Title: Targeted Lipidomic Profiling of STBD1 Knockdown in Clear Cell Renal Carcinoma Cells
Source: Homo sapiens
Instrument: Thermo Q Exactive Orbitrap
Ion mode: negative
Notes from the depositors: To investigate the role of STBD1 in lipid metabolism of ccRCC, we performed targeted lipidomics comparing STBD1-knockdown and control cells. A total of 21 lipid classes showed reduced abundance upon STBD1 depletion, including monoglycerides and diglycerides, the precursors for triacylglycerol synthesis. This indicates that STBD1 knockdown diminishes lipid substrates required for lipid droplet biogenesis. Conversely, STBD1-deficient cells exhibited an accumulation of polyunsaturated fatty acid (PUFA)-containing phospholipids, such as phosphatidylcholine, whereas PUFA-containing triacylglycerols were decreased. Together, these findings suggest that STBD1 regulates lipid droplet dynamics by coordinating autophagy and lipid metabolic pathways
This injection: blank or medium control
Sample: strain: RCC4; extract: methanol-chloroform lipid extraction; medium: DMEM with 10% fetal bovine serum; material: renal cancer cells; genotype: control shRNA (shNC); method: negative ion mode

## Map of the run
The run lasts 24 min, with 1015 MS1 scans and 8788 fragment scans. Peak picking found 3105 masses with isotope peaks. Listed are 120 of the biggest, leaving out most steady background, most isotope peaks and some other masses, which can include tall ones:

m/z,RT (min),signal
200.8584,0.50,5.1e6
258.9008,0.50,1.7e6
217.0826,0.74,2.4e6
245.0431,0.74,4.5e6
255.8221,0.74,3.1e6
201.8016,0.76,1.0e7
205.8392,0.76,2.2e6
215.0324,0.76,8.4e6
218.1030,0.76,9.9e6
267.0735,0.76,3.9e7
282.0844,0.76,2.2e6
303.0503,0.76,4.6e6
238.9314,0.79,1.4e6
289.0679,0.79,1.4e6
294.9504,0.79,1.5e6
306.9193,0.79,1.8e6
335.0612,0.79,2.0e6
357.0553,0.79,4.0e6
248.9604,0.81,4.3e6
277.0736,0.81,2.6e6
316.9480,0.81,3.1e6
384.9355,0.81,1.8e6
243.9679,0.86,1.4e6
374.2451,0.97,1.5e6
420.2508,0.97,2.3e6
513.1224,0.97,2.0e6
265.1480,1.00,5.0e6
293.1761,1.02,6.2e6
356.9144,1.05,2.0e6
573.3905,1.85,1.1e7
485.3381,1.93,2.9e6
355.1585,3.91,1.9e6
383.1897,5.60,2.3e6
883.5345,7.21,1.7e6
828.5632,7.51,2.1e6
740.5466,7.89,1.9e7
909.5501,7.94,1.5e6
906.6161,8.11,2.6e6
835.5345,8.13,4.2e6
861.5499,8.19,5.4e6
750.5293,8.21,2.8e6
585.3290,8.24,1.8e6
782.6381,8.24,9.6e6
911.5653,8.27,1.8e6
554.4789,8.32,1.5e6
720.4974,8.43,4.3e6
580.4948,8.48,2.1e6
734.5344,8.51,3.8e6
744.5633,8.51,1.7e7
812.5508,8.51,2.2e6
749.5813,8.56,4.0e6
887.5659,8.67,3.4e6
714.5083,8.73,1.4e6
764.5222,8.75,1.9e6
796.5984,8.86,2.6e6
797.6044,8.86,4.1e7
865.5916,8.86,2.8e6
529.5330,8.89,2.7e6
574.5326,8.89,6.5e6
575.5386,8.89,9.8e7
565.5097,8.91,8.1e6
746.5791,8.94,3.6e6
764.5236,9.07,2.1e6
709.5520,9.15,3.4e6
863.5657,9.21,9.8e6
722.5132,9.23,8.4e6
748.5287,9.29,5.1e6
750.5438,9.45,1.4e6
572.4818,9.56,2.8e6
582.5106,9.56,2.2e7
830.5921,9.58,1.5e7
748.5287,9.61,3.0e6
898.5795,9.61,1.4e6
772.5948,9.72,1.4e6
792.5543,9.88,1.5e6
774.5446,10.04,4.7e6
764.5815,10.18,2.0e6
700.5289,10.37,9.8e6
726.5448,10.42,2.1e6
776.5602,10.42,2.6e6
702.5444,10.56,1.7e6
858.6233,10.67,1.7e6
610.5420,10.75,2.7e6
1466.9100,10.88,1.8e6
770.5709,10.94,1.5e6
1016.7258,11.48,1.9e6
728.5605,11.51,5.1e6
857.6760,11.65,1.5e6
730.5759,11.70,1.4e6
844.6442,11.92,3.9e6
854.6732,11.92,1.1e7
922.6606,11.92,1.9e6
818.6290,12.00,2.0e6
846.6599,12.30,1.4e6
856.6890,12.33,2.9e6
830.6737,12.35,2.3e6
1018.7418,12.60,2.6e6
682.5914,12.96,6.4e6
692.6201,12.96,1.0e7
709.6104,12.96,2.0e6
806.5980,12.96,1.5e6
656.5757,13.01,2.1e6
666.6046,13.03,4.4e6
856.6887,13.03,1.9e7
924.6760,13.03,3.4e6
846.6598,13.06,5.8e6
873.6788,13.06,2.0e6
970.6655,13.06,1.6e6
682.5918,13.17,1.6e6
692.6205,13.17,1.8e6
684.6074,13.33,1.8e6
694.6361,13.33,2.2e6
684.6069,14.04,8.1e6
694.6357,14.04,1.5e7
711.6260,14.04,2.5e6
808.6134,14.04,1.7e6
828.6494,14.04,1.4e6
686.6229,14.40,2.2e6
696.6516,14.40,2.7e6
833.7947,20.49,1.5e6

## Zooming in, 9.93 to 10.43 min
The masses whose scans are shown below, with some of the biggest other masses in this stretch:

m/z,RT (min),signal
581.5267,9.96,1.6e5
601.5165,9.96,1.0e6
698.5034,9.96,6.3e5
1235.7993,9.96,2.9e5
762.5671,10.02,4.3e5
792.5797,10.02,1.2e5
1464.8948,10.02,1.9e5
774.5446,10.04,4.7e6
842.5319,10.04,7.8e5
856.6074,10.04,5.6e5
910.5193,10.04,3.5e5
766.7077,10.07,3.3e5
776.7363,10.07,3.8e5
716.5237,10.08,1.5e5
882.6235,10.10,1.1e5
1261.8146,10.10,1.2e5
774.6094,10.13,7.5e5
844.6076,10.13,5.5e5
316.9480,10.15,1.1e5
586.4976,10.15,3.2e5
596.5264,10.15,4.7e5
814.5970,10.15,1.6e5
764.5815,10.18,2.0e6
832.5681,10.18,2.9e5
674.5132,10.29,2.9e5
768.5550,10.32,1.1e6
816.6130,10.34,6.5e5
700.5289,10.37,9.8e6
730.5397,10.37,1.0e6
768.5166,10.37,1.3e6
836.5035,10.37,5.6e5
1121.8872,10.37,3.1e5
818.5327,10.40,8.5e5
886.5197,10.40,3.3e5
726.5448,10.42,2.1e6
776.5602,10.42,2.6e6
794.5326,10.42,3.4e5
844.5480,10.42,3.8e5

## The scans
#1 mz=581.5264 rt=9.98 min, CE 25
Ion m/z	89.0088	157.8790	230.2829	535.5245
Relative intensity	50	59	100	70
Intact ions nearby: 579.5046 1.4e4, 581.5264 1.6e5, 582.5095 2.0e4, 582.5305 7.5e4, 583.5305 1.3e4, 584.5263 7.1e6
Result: Best ion formula, uncertain: C35H69N2O4-. Much of the strong signal is not assigned to this ion.

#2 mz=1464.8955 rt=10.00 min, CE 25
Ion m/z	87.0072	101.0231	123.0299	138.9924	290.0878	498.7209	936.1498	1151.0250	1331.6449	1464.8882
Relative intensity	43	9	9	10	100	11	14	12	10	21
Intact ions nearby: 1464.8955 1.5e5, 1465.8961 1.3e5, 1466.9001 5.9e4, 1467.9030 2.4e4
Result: Best ion formula, uncertain: C73H130N3O26-. Confidence 0.60.
Possible structures for C73H131N3O26 [M-H]- (probability): 0.22 GM2 d20:0/22:2, CCCCCC=CCC=CCCCCCCCCCCCC(=O)NC(COC1OC(CO)C(OC2OC(CO)C(OC3OC(CO)C(O)C(O)C3NC(C)=O)C(OC3(C(=O)O)CC(O)C(NC(C)=O)C(C(O)C(O)CO)O3)C2O)C(O)C1O)C(O)CCCCCCCCCCCCCCCCC; 0.14 GM2 d18:1/24:1, CCCCCCCCC=CCCCCCCCCCCCCCC(=O)NC(COC1OC(CO)C(OC2OC(CO)C(OC3OC(CO)C(O)C(O)C3NC(C)=O)C(OC3(C(=O)O)CC(O)C(NC(C)=O)C(C(O)C(O)CO)O3)C2O)C(O)C1O)C(O)C=CCCCCCCCCCCCCC; 0.04 GM2 d20:1/22:1, CCCCCCCCC=CCCCCCCCCCCCC(=O)NC(COC1OC(CO)C(OC2OC(CO)C(OC3OC(CO)C(O)C(O)C3NC(C)=O)C(OC3(C(=O)O)CC(O)C(NC(C)=O)C(C(O)C(O)CO)O3)C2O)C(O)C1O)C(O)C=CCCCCCCCCCCCCCCC; 0.60 none of these

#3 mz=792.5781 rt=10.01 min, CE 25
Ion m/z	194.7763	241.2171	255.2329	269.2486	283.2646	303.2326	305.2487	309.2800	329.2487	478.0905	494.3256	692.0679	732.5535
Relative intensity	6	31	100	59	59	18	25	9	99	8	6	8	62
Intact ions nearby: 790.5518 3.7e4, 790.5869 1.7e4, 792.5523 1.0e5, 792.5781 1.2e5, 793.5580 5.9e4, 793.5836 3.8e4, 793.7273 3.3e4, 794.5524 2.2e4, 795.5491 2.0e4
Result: phosphatidylcholine; PC 33:0; C41H82NO8P; [M+HCOO]-. Only the total of carbons and double bonds is known.

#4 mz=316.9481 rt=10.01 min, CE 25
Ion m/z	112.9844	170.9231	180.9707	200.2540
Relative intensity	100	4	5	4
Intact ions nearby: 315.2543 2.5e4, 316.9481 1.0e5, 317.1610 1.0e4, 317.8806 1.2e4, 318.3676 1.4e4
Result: Reads as inorganic or metal-containing ion. Confidence 0.65.

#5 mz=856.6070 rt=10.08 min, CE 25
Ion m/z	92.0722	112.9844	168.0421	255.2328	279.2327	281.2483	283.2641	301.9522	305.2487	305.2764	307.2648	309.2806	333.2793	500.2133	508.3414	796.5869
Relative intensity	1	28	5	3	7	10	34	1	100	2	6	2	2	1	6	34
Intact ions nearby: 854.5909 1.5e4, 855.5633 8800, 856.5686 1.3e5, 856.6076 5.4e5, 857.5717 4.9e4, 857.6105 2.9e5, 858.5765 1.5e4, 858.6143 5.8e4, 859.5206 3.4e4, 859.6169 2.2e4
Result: Assigned ions: 796.5869 C45H83NO8P-, 305.2487 C20H33O2-, 283.2641 C18H35O2-, 281.2483 C18H33O2-. Level 3: PC 18:0_20:3 | C46H86NO8P | [M+HCOO]-.

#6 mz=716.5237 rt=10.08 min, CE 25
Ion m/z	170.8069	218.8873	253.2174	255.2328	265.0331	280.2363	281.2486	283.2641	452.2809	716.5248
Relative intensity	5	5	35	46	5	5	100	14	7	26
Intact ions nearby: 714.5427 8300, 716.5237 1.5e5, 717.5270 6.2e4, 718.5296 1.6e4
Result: Tentatively the lipid PE 34:1 (C39H76NO8P, [M-H]-). Confidence 0.53.

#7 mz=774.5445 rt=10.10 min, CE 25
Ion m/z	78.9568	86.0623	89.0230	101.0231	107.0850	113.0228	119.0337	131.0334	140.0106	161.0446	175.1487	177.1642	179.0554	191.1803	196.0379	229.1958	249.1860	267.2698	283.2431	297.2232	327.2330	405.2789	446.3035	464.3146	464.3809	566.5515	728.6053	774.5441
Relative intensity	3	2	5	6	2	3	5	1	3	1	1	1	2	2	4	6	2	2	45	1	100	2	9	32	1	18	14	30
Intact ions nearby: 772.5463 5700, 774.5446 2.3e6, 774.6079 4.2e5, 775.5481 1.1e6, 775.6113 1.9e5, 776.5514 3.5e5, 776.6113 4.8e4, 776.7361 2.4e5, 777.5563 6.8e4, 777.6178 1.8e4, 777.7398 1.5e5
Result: Peaks explained: 566.5515 C36H72NO3-, 464.3146 C23H47NO6P-, 327.2330 C22H31O2-, 283.2431 C21H31-. Composition C45H77NO7P-; not identified further. Confidence 1.00. Class: Glycerophospholipids.

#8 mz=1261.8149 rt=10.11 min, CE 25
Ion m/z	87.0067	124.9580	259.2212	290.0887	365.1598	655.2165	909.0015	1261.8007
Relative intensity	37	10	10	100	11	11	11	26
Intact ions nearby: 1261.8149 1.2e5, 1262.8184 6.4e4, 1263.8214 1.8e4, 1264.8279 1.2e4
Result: Tentatively GM3 d18:1/24:1, CCCCCCCCC=CCCCCCCCCCCCCCC(=O)NC(COC1OC(CO)C(OC2OC(CO)C(O)C(OC3(C(=O)O)CC(O)C(NC(C)=O)C(C(O)C(O)CO)O3)C2O)C(O)C1O)C(O)C=CCCCCCCCCCCCCC or a related isomer (C65H118N2O21, [M-H]-). Confidence 0.59.

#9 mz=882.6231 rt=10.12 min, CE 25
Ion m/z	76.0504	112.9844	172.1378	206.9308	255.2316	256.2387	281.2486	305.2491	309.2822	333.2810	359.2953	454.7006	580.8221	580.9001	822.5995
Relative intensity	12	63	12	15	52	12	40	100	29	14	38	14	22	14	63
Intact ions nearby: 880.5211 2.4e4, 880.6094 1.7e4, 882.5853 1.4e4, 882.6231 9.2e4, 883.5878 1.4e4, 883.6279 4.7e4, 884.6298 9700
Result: Fragments are those of a phosphatidylcholine. Mass fits PC 40:4, C48H88NO8P, as [M+HCOO]-.

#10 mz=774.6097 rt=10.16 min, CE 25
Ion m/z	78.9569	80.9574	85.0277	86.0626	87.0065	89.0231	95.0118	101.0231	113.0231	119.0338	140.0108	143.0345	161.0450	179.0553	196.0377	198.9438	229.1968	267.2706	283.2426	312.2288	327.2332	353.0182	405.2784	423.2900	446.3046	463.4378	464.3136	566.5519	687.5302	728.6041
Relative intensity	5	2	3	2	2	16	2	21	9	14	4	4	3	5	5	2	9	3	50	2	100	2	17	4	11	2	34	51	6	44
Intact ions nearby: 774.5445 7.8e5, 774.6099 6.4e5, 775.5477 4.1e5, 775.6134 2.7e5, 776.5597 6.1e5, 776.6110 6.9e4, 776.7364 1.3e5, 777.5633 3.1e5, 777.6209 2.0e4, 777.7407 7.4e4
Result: Composition C43H84NO10-; not identified further. Confidence 0.97. Class: Sphingolipids.

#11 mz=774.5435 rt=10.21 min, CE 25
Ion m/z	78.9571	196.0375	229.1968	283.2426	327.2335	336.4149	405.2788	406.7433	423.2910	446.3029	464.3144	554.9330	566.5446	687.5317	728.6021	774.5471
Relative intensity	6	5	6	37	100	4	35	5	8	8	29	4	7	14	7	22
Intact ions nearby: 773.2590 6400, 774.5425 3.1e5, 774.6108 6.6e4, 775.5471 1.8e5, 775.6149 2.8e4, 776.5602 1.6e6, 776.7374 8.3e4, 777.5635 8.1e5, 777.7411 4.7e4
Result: Likely formula C45H78NO7P ([M-H]-, ion C45H77NO7P-). Confidence 0.96. Class: Glycerophospholipids.

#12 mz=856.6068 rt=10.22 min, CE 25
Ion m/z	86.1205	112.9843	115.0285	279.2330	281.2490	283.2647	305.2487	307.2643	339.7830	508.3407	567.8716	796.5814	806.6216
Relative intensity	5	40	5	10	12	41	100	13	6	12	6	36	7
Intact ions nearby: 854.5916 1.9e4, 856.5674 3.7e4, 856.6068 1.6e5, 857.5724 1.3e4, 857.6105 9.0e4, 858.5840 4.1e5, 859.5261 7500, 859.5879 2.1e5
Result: Assigned product ions: 305.2487 C20H33O2-, 283.2647 C18H35O2-. [M+HCOO]- of PC 18:0_20:3, C46H86NO8P (rule-based lipid annotation).

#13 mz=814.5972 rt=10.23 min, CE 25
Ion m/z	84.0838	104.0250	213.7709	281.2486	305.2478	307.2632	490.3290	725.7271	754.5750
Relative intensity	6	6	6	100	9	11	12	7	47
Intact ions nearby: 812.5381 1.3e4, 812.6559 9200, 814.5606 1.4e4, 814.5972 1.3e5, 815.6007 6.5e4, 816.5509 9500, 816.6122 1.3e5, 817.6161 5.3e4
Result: Likely formula C44H84NO7P ([M+HCOO]-, ion C45H85NO9P-). Confidence 0.97. Class: Glycerophospholipids.

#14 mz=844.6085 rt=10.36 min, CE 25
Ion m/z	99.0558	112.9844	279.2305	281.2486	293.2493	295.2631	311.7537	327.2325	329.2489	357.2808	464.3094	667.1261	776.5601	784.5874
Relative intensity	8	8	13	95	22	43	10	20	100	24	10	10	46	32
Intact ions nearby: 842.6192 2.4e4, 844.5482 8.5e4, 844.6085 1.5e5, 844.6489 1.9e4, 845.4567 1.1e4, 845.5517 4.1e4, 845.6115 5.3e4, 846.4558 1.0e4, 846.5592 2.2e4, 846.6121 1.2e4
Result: Assigned product ions: 784.5874 C44H83NO8P-, 776.5601 C45H79NO7P-, 357.2808 C24H37O2-, 329.2489 C22H33O2-, 293.2493 C19H33O2-, 281.2486 C18H33O2-. Level 3: PC 18:1_19:1 | C45H86NO8P | [M+HCOO]-. Double-bond positions are not determined.

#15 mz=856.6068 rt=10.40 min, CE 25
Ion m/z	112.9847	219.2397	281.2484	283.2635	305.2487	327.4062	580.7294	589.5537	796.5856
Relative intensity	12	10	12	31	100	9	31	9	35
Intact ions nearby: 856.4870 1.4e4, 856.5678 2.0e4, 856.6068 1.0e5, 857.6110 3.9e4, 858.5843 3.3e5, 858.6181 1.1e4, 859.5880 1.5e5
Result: phosphatidylcholine; PC 18:0_20:3; C46H86NO8P; [M+HCOO]-. Double-bond positions are not determined.

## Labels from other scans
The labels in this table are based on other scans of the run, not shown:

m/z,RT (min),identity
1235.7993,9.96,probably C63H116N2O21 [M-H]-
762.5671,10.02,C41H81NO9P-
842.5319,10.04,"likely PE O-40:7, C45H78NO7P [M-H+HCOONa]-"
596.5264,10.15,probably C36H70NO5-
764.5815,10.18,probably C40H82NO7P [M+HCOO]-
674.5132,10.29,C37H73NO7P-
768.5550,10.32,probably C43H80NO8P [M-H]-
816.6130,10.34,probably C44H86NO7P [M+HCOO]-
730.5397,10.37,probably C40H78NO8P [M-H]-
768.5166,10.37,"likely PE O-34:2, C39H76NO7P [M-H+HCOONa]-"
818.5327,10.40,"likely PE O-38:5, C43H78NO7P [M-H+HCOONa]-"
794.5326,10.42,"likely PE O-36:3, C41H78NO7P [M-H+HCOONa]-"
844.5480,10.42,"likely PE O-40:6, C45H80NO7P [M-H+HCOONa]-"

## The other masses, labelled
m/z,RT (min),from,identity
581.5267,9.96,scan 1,tentatively C35H69N2O4- (the spectrum may be mixed)
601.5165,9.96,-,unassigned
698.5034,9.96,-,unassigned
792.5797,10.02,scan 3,"PC 33:0, C41H82NO8P [M+HCOO]-"
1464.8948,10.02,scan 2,tentatively C73H130N3O26-
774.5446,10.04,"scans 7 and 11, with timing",probably [M-H]- of the molecule that gives 842.5319 (likely PE O-40:7)
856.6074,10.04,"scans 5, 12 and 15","PC 18:0_20:3, C46H86NO8P [M+HCOO]-"
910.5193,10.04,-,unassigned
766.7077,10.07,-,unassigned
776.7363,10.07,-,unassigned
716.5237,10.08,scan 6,"tentatively PE 34:1, C39H76NO8P [M-H]-"
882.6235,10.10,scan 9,"PC 40:4, C48H88NO8P [M+HCOO]-"
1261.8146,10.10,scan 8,"tentatively GM3 d18:1/24:1 or an isomer, C65H118N2O21 [M-H]-"
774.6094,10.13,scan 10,C43H84NO10-
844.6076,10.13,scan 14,"PC 18:1_19:1, C45H86NO8P [M+HCOO]-"
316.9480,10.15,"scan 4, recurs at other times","probably an inorganic or metal-containing ion (perhaps background, or a peak's tail)"
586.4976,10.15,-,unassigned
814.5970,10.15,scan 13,probably C44H84NO7P [M+HCOO]-
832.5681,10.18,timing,probably [M+HCOO+HCOONa]- of the molecule that gives 764.5815 (C40H82NO7P)
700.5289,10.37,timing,probably [M-H]- of the molecule that gives 768.5166 (likely PE O-34:2)
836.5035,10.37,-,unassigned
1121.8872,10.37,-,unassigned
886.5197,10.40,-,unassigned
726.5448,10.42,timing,probably [M-H]- of the molecule that gives 794.5326 (likely PE O-36:3)
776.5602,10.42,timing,probably [M-H]- of the molecule that gives 844.5480 (likely PE O-40:6)

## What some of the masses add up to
- At 10.04 min, 2 masses probably come from one molecule, likely PE O-40:7 (C45H78NO7P): 842.5319 [M-H+HCOONa]- and 774.5446 [M-H]-.
- At 10.18 min, 2 masses probably come from one molecule, C40H82NO7P: 764.5815 [M+HCOO]- and 832.5681 [M+HCOO+HCOONa]-.
- At 10.37 min, 2 masses probably come from one molecule, likely PE O-34:2 (C39H76NO7P): 768.5166 [M-H+HCOONa]- and 700.5289 [M-H]-.
- At 10.42 min, 2 masses probably come from one molecule, likely PE O-40:6 (C45H80NO7P): 844.5480 [M-H+HCOONa]- and 776.5602 [M-H]-.
- At 10.42 min, 2 masses probably come from one molecule, likely PE O-36:3 (C41H78NO7P): 794.5326 [M-H+HCOONa]- and 726.5448 [M-H]-.